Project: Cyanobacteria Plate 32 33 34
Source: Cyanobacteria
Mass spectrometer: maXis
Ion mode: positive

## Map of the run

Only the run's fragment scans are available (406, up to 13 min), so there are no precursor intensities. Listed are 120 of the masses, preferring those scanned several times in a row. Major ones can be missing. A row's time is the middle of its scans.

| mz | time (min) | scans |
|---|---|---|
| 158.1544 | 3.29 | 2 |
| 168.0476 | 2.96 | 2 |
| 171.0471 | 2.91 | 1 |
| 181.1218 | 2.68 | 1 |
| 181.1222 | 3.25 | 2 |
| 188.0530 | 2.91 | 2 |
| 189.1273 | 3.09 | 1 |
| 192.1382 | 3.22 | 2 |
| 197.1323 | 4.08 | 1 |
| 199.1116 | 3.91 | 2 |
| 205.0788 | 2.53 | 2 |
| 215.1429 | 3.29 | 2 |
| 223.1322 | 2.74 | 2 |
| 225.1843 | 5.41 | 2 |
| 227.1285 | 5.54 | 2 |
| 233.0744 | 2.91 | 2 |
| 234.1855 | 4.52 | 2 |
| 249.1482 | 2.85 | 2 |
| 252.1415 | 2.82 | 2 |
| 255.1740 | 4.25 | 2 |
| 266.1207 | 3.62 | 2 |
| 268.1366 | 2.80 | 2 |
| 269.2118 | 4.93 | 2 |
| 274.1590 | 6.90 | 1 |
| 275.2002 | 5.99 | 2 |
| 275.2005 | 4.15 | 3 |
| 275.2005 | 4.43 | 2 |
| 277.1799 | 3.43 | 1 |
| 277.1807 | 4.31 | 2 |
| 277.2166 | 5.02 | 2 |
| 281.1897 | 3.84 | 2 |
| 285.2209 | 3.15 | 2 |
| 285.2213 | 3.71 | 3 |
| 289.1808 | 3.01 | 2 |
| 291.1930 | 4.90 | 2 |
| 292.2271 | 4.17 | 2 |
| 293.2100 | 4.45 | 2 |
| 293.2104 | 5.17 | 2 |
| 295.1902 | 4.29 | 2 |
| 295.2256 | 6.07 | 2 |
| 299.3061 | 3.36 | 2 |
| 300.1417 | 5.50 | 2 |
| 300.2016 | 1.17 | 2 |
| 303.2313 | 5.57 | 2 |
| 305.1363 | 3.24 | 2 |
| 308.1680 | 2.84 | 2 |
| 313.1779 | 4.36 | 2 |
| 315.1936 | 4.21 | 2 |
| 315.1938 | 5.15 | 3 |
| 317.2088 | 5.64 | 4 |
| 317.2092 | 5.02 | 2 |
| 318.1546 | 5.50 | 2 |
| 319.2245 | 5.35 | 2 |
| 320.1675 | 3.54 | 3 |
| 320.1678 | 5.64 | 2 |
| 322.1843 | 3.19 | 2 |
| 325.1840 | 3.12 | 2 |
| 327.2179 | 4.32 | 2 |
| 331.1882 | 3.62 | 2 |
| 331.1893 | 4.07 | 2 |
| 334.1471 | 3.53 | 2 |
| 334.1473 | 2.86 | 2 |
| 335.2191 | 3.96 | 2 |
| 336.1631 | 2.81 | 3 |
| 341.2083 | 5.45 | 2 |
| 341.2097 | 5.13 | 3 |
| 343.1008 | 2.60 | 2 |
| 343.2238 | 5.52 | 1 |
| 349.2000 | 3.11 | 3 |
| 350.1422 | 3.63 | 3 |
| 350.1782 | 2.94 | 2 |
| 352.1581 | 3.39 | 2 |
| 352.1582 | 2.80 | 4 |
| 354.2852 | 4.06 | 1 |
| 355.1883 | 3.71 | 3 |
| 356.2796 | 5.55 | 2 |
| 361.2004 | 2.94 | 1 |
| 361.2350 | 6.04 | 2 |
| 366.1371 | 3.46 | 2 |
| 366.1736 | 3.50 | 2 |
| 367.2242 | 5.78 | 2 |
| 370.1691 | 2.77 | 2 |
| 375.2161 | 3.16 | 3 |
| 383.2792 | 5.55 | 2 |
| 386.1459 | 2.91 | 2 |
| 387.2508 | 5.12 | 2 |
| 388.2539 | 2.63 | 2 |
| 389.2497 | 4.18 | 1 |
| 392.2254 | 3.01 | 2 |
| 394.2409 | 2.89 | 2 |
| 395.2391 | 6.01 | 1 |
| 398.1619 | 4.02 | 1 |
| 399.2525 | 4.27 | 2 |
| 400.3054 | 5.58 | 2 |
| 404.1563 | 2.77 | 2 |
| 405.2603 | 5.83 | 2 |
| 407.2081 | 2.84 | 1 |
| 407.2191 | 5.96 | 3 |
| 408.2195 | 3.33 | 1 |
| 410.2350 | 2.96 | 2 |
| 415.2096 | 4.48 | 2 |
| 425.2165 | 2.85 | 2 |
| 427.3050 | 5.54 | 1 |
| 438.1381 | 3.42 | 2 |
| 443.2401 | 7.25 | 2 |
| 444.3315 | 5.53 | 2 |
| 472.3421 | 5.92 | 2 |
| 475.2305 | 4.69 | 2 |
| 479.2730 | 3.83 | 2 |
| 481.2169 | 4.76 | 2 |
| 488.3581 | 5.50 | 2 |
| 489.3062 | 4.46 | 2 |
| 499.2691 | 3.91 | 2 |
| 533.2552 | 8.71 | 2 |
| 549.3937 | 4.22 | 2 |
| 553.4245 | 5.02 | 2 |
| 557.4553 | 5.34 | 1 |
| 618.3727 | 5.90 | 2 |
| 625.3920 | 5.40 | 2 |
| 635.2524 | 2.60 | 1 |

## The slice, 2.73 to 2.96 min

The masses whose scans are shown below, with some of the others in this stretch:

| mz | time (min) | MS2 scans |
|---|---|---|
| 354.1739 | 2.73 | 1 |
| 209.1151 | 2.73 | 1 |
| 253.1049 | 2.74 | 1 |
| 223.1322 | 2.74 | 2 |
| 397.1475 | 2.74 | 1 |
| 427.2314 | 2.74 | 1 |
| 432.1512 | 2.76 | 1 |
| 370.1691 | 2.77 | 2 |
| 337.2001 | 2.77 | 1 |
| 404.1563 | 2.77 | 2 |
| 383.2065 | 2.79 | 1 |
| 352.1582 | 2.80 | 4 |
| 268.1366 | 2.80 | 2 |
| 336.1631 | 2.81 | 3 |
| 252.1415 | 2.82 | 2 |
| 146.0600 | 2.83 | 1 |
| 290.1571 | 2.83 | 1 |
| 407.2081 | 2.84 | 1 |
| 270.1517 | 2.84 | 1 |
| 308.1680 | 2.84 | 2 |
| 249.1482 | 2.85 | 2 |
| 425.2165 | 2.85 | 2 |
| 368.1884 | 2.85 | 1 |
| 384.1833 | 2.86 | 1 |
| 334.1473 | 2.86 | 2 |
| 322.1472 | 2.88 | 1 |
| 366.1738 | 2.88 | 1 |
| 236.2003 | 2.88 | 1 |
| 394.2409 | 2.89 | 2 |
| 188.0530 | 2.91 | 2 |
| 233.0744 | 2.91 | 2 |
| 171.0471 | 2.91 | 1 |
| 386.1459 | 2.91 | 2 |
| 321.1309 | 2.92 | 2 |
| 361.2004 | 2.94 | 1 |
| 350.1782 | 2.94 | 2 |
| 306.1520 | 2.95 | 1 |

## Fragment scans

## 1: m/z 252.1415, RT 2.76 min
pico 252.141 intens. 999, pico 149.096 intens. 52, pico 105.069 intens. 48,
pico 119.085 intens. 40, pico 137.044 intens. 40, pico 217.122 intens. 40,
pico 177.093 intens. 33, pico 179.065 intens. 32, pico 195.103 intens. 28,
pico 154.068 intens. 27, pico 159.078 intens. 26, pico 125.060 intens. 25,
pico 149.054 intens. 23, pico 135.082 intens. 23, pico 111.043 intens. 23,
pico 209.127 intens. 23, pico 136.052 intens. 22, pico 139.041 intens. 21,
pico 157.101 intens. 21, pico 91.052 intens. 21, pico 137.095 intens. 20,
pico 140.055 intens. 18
Best ion formula, uncertain: C14H22NOS+.

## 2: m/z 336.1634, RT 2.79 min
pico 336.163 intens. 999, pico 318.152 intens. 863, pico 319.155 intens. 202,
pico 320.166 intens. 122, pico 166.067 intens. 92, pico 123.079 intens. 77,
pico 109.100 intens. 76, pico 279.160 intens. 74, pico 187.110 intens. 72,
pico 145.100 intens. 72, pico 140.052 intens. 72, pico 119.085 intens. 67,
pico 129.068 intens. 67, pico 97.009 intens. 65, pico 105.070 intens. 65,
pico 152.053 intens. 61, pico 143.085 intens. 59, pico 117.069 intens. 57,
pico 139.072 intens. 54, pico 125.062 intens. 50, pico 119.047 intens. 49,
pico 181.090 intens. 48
Best ion formula, uncertain: C18H26NO3S+.
Structure candidates for C18H25NO3S [M+H]+, most likely first: 0.29 O=C1NC(C(=O)O)CCCCCCc2cccc(c2)CC1CS; 0.71 none of these
Peak assignments: 105.070 C8H9+; 117.069 C9H9+; 119.085 C9H11+; 140.052 C7H10NS+; 143.085 C11H11+; 152.053 C8H10NS+; 166.067 C9H12NS+; 181.090 C7H17O3S+; 318.152 C18H24NO2S+ (H2O lost); 336.163 precursor

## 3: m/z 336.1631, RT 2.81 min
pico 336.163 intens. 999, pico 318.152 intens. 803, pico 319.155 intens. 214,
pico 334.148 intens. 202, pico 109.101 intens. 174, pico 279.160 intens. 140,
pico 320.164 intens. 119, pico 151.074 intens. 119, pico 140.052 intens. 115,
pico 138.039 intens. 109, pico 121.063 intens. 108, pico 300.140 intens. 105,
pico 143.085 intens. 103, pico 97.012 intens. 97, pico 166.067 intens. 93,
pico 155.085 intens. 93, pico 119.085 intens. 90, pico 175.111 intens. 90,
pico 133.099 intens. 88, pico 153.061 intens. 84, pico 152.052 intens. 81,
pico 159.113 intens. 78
Likely formula C18H25NO3S ([M+H]+, ion C18H26NO3S+).
Peak assignments: 109.101 C8H13+; 119.085 C9H11+; 140.052 C7H10NS+; 143.085 C11H11+; 152.052 C8H10NS+; 153.061 C8H11NS+•; 155.085 C12H11+; 175.111 C12H15O+; 300.140 C18H22NOS+ (2 H2O lost); 318.152 C18H24NO2S+ (H2O lost); 336.163 precursor

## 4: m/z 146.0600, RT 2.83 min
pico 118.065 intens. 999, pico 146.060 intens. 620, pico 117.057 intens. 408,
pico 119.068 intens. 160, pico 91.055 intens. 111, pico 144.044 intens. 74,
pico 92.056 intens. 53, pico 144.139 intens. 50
Composition C9H8NO+; not identified further.
Peak assignments: 117.057 C8H7N+•; 118.065 C8H8N+ (CO lost); 146.060 precursor

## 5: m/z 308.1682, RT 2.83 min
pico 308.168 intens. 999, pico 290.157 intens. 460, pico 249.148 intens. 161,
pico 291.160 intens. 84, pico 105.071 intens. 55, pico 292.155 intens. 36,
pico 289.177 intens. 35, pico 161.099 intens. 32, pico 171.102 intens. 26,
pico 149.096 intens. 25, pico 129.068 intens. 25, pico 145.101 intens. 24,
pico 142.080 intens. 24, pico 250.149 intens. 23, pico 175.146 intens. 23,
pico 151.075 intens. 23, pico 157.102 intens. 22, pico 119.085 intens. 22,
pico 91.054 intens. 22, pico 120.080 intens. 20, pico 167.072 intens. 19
Mass differences fit H2O to 290.157. Low-mass fragments fit 149.096 C10H13O+, 105.071 C8H9+.

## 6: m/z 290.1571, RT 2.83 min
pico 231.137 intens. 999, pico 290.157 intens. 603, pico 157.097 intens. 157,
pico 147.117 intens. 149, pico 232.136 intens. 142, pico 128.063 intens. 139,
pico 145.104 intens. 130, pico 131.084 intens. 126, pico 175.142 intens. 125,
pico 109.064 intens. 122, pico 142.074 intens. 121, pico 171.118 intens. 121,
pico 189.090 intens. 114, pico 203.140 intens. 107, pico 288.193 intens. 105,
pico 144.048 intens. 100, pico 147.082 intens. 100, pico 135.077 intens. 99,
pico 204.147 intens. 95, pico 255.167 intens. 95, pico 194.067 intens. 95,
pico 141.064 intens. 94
Low-mass fragments fit 171.118 C13H15+, 147.117 C11H15+.

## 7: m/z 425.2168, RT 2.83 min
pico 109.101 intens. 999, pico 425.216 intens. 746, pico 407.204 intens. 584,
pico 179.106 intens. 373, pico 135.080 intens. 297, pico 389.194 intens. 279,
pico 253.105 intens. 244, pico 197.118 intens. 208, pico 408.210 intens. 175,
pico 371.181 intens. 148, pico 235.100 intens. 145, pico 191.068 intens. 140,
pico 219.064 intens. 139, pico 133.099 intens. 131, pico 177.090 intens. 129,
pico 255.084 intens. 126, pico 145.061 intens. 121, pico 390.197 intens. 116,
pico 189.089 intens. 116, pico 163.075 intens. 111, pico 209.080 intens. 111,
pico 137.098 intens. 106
Best ion formula, uncertain: C22H33O8+.
Peak assignments: 109.101 C8H13+; 135.080 C9H11O+; 163.075 C10H11O2+; 177.090 C11H13O2+; 179.106 C11H15O2+; 197.118 C11H17O3+; 209.080 C11H13O4+; 219.064 C12H11O4+; 253.105 C13H17O5+; 389.194 C22H29O6+ (2 H2O lost); 407.204 C22H31O7+ (H2O lost); 425.216 precursor

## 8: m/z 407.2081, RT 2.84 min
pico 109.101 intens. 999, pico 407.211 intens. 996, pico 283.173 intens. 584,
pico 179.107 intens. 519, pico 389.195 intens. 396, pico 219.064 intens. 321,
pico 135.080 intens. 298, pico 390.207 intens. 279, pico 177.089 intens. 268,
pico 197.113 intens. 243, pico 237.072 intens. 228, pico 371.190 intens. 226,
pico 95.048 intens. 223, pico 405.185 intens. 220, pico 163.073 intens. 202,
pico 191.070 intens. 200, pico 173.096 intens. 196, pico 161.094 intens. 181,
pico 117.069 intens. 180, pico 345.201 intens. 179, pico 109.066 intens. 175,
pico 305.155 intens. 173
Mass differences fit H2O to 389.195. Low-mass fragments fit 109.101 C8H13+, 109.066 C7H9O+.

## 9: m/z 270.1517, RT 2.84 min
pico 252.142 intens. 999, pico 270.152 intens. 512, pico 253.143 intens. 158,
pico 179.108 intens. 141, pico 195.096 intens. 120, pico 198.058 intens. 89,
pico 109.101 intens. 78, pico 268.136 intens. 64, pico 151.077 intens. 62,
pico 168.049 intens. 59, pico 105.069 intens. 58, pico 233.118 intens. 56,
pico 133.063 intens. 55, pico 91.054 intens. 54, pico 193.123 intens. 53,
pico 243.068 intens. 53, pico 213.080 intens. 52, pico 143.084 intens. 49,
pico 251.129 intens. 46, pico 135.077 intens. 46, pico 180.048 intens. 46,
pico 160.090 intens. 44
Low-mass fragments fit 109.101 C8H13+, 91.054 C7H7+. Formula candidates: C14H24NO2S+, score 0.33.

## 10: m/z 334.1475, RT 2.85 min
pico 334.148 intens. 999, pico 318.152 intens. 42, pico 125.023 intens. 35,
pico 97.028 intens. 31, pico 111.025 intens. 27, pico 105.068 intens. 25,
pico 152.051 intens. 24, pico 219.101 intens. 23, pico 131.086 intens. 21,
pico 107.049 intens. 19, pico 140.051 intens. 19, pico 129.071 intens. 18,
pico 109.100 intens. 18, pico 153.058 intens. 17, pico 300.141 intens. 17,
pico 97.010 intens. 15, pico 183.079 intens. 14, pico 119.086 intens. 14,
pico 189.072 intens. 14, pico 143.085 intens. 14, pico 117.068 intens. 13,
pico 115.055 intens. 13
Likely formula C18H23NO3S ([M+H]+, ion C18H24NO3S+).
Peak assignments: 97.010 C5H5S+; 97.028 C5H5O2+; 107.049 C7H7O+; 109.100 C8H13+; 111.025 C6H7S+; 115.055 C9H7+; 119.086 C9H11+; 125.023 C6H5O3+; 131.086 C10H11+; 143.085 C11H11+; 153.058 C5H13O3S+; 183.079 C13H11O+; 219.101 C13H15O3+; 334.148 precursor

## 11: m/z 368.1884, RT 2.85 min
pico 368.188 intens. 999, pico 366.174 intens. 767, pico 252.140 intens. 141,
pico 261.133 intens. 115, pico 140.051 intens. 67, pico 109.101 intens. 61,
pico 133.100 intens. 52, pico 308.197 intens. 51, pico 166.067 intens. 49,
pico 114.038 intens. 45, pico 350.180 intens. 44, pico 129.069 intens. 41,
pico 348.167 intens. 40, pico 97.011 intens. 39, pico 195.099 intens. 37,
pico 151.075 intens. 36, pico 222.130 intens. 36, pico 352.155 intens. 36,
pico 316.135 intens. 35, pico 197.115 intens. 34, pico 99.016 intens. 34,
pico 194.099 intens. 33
Best ion formula, uncertain: C19H30NO4S+. Another ion of the same compound would help confirm this.

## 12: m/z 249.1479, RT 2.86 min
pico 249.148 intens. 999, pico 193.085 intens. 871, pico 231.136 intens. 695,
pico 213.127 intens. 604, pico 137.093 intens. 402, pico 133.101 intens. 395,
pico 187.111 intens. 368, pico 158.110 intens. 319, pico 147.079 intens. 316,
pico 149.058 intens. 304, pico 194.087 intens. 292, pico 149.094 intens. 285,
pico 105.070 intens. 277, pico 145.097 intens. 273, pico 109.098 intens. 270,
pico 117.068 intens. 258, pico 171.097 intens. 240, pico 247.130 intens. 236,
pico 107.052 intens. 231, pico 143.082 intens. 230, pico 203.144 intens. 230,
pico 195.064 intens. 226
Composition C15H21O3+; not identified further. Much of the strong signal is not assigned to this ion.

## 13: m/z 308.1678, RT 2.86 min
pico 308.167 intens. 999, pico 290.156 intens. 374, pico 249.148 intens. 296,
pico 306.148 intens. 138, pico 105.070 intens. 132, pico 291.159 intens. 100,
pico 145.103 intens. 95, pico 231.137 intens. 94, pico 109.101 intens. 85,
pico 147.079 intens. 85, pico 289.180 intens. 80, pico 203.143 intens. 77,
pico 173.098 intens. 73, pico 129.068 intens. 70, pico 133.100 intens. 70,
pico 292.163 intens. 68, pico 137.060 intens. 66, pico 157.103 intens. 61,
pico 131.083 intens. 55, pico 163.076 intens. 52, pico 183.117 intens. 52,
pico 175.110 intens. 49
Mass differences fit H2O to 290.156. Low-mass fragments fit 109.101 C8H13+, 105.070 C8H9+.

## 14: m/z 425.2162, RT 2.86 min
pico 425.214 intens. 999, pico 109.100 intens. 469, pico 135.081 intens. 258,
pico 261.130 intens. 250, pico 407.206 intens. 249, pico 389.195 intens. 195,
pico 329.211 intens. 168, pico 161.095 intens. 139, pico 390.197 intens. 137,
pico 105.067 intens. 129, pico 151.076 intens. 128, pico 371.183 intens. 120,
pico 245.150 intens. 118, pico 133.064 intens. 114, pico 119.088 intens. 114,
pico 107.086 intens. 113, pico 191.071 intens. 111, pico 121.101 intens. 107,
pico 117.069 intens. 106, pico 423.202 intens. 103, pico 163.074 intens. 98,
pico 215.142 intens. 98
Best ion formula, uncertain: C22H33O8+. A better scan would help confirm this.
Peak assignments: 107.086 C8H11+; 109.100 C8H13+; 117.069 C9H9+; 121.101 C9H13+; 133.064 C9H9O+; 135.081 C9H11O+; 151.076 C9H11O2+; 161.095 C11H13O+; 191.071 C11H11O3+; 215.142 C15H19O+; 329.211 C21H29O3+ (CH4O5 lost); 371.183 C22H27O5+ (3 H2O lost); 389.195 C22H29O6+ (2 H2O lost); 407.206 C22H31O7+ (H2O lost); 425.214 precursor

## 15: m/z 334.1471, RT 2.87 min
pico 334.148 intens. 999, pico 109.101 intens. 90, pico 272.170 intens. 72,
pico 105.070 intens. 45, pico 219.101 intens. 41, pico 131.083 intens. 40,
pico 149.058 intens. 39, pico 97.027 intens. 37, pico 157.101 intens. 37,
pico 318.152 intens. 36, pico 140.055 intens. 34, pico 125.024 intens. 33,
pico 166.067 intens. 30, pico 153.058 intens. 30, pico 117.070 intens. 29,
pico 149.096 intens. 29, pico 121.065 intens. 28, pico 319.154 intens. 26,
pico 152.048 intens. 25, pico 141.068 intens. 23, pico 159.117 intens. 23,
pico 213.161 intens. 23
Likely formula C18H23NO3S ([M+H]+, ion C18H24NO3S+). A better scan would help confirm this.
Peak assignments: 105.070 C8H9+; 109.101 C8H13+; 117.070 C9H9+; 121.065 C8H9O+; 125.024 C6H5O3+; 149.096 C10H13O+; 152.048 C11H6N+; 153.058 C5H13O3S+; 157.101 C12H13+; 159.117 C12H15+; 219.101 C13H15O3+; 334.148 precursor

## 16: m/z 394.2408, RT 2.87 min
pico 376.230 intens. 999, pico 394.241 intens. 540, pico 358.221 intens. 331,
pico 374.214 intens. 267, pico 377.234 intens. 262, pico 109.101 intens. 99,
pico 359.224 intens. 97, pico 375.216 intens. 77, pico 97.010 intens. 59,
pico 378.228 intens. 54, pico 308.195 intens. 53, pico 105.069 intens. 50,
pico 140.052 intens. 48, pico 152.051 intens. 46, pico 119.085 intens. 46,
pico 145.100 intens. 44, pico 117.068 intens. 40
Mass differences fit H2O to 376.230, 2 H2O to 358.221. Low-mass fragments fit 109.101 C8H13+.

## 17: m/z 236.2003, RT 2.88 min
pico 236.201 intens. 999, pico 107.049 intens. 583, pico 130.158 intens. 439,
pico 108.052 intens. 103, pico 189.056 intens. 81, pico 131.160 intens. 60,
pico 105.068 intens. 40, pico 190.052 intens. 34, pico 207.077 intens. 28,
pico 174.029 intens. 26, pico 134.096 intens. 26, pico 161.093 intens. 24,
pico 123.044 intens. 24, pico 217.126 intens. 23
Best ion formula, uncertain: C15H26NO+. This spectrum alone may not be enough to confirm it.
Structure candidates for C15H25NO [M+H]+, most likely first: 0.13 2-[(dibutylamino)methyl]phenol, CCCCN(CCCC)Cc1ccccc1O; 0.05 2-[(octylamino)methyl]phenol, CCCCCCCCNCc1ccccc1O; 0.03 4-[(octylamino)methyl]phenol, CCCCCCCCNCc1ccc(O)cc1; 0.03 2-[[bis(2-methylpropyl)amino]methyl]phenol, CC(C)CN(Cc1ccccc1O)CC(C)C; 0.76 none of these
Peak assignments: 107.049 C7H7O+; 130.158 C8H20N+; 134.096 C9H12N+; 236.201 precursor

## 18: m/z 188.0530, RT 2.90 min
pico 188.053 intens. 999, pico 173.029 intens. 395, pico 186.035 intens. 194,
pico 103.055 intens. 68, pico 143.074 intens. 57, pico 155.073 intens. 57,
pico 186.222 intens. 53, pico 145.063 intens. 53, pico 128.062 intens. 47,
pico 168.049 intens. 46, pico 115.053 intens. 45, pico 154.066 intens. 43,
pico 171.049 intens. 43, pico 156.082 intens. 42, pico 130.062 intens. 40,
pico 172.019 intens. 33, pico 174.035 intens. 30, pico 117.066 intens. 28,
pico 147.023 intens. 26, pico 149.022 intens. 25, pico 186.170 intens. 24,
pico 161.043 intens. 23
Composition C11H10NS+; not identified further. Possibly formed in the source.
Peak assignments: 103.055 C8H7+ (C3H3NS lost); 128.062 C10H8+•; 154.066 C11H8N+ (H2S lost); 155.073 C11H9N+•; 156.082 C11H10N+ (S lost); 161.043 C10H9S+ (HCN lost); 173.029 C10H7NS+•; 188.053 precursor

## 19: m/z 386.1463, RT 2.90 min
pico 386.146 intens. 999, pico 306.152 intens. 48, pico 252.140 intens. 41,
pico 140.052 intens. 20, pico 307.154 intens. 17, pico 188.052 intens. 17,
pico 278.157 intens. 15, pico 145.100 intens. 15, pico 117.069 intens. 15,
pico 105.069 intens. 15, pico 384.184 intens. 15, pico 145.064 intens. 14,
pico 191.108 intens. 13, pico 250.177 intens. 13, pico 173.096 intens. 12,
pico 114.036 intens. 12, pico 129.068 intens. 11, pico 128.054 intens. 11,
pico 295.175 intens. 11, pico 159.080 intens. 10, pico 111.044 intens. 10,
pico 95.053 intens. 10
No annotation.

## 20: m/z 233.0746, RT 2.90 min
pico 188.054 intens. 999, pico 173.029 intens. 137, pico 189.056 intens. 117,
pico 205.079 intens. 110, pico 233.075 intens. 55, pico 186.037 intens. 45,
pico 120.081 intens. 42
Tentatively N-[2-phenyl-1-(1,3-thiazol-2-yl)ethyl]formamide, O=CNC(Cc1ccccc1)c1nccs1 (C12H12N2OS, [M+H]+).
Structure candidates for C12H12N2OS [M+H]+, most likely first: 0.64 N-[2-phenyl-1-(1,3-thiazol-2-yl)ethyl]formamide, O=CNC(Cc1ccccc1)c1nccs1; 0.36 none of these
Peak assignments: 120.081 C8H10N+; 173.029 C10H7NS+•; 186.037 C11H8NS+ (CH5NO lost); 188.054 C11H10NS+ (CH3NO lost); 205.079 C11H13N2S+ (CO lost); 233.075 precursor

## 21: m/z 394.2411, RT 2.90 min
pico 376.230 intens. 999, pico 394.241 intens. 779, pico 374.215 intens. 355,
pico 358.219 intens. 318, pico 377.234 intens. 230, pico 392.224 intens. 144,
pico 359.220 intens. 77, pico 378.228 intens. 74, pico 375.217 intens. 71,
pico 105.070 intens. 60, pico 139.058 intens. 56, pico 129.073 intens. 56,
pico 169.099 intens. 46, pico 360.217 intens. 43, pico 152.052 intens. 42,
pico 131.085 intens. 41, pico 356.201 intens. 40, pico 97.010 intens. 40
Mass differences fit H2O to 376.230, 2 H2O to 358.219. Formula candidates: C22H36NO3S+, score 0.64. If C22H36NO3S+: fragment formulas: 376.230 C22H34NO2S+, 358.219 C22H32NOS+, 152.052 C8H10NS+, 139.058 C8H11S+, 131.085 C10H11+, 129.073 C7H13S+, 105.070 C8H9+, 97.010 C5H5S+.

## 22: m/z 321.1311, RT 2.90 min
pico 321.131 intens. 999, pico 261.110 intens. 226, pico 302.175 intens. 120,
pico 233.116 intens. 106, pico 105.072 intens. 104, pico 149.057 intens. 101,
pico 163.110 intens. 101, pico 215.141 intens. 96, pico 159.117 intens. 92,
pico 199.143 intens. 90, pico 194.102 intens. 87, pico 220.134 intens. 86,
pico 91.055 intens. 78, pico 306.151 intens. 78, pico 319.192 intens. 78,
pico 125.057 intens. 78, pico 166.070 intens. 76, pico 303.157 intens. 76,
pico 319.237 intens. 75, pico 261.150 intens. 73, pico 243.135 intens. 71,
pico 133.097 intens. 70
Best ion formula, uncertain: C15H22NaO6+.
Peak assignments: 91.055 C7H7+; 125.057 C5H10NaO2+; 149.057 C7H10NaO2+; 159.117 C12H15+; 163.110 C9H16NaO+; 215.141 C13H20NaO+; 233.116 C14H17O3+; 243.135 C14H20NaO2+ (CH2O4 lost); 261.110 C13H18NaO4+ (C2H4O2 lost); 321.131 precursor

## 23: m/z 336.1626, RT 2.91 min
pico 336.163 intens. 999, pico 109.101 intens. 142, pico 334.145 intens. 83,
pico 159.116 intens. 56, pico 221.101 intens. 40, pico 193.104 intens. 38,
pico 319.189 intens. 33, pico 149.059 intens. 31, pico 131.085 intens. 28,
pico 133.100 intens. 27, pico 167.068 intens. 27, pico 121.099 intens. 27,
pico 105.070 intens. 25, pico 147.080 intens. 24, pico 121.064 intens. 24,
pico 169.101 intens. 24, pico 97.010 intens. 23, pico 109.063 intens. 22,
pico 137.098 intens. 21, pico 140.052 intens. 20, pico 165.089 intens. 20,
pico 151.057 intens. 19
Best ion formula, uncertain: C18H26NO3S+.
Peak assignments: 97.010 C5H5S+; 105.070 C8H9+; 109.101 C8H13+; 121.064 C8H9O+; 131.085 C10H11+; 147.080 C10H11O+; 149.059 C9H9O2+; 151.057 C9H11S+; 159.116 C12H15+; 169.101 C13H13+; 193.104 C12H17S+; 336.163 precursor

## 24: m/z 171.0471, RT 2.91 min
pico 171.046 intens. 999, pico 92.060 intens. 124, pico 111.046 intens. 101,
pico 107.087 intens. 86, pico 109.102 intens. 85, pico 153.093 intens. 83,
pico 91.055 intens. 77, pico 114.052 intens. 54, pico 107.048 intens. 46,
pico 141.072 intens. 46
Best ion formula, uncertain: C8H11O2S+. This spectrum alone may not be enough to confirm it.

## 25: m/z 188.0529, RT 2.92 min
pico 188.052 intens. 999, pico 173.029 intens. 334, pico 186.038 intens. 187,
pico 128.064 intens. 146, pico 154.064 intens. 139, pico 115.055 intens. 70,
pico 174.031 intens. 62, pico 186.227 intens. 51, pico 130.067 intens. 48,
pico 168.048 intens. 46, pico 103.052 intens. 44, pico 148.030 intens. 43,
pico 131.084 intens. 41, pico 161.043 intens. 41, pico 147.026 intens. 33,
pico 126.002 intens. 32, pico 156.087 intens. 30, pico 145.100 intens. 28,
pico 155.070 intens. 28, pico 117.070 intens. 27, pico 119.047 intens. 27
Composition C11H10NS+; not identified further. Possibly formed in the source.

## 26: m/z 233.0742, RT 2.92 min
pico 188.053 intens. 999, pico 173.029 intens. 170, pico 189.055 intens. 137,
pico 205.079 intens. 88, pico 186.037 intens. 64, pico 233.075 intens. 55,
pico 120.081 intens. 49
Tentatively N-[2-phenyl-1-(1,3-thiazol-2-yl)ethyl]formamide, O=CNC(Cc1ccccc1)c1nccs1 (C12H12N2OS, [M+H]+).
Structure candidates for C12H12N2OS [M+H]+, most likely first: 0.64 N-[2-phenyl-1-(1,3-thiazol-2-yl)ethyl]formamide, O=CNC(Cc1ccccc1)c1nccs1; 0.36 none of these
Peak assignments: 120.081 C8H10N+; 173.029 C10H7NS+•; 186.037 C11H8NS+ (CH5NO lost); 188.053 C11H10NS+ (CH3NO lost); 205.079 C11H13N2S+ (CO lost); 233.075 precursor

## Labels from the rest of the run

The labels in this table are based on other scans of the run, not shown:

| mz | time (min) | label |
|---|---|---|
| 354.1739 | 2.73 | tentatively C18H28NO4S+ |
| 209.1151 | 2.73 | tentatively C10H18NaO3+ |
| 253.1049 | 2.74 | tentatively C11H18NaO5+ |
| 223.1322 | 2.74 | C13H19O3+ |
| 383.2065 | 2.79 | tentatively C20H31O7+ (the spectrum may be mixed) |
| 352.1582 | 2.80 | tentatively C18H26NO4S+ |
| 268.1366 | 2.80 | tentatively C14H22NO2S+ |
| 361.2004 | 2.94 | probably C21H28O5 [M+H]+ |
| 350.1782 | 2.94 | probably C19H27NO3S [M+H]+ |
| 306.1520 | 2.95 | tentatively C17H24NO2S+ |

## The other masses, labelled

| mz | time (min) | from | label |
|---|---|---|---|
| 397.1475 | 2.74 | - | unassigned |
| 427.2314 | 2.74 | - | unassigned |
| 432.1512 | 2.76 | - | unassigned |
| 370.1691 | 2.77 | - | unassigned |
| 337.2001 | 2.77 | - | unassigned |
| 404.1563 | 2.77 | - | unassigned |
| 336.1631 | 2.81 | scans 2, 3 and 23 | probably C18H25NO3S [M+H]+ |
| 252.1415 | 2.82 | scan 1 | tentatively C14H22NOS+ |
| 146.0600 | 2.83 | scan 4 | C9H8NO+ |
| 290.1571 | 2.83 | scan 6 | unassigned |
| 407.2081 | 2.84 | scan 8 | unassigned |
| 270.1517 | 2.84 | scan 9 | unassigned |
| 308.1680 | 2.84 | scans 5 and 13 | unassigned |
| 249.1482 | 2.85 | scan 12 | probably C15H21O3+ (the spectrum may be mixed) |
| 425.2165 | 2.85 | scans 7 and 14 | tentatively C22H33O8+ |
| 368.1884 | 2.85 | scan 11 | tentatively C19H30NO4S+ |
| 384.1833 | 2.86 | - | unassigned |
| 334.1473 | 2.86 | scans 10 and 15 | probably C18H23NO3S [M+H]+ |
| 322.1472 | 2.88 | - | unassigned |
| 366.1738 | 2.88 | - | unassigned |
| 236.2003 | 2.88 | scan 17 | tentatively C15H26NO+ |
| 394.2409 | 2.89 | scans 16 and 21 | unassigned |
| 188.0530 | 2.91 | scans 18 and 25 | probably C11H10NS+ |
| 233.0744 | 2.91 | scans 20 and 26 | tentatively N-[2-phenyl-1-(1,3-thiazol-2-yl)ethyl]formamide, C12H12N2OS [M+H]+ |
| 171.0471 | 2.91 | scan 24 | tentatively C8H11O2S+ |
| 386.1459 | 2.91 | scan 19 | unassigned |
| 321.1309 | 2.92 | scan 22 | tentatively C15H22NaO6+ |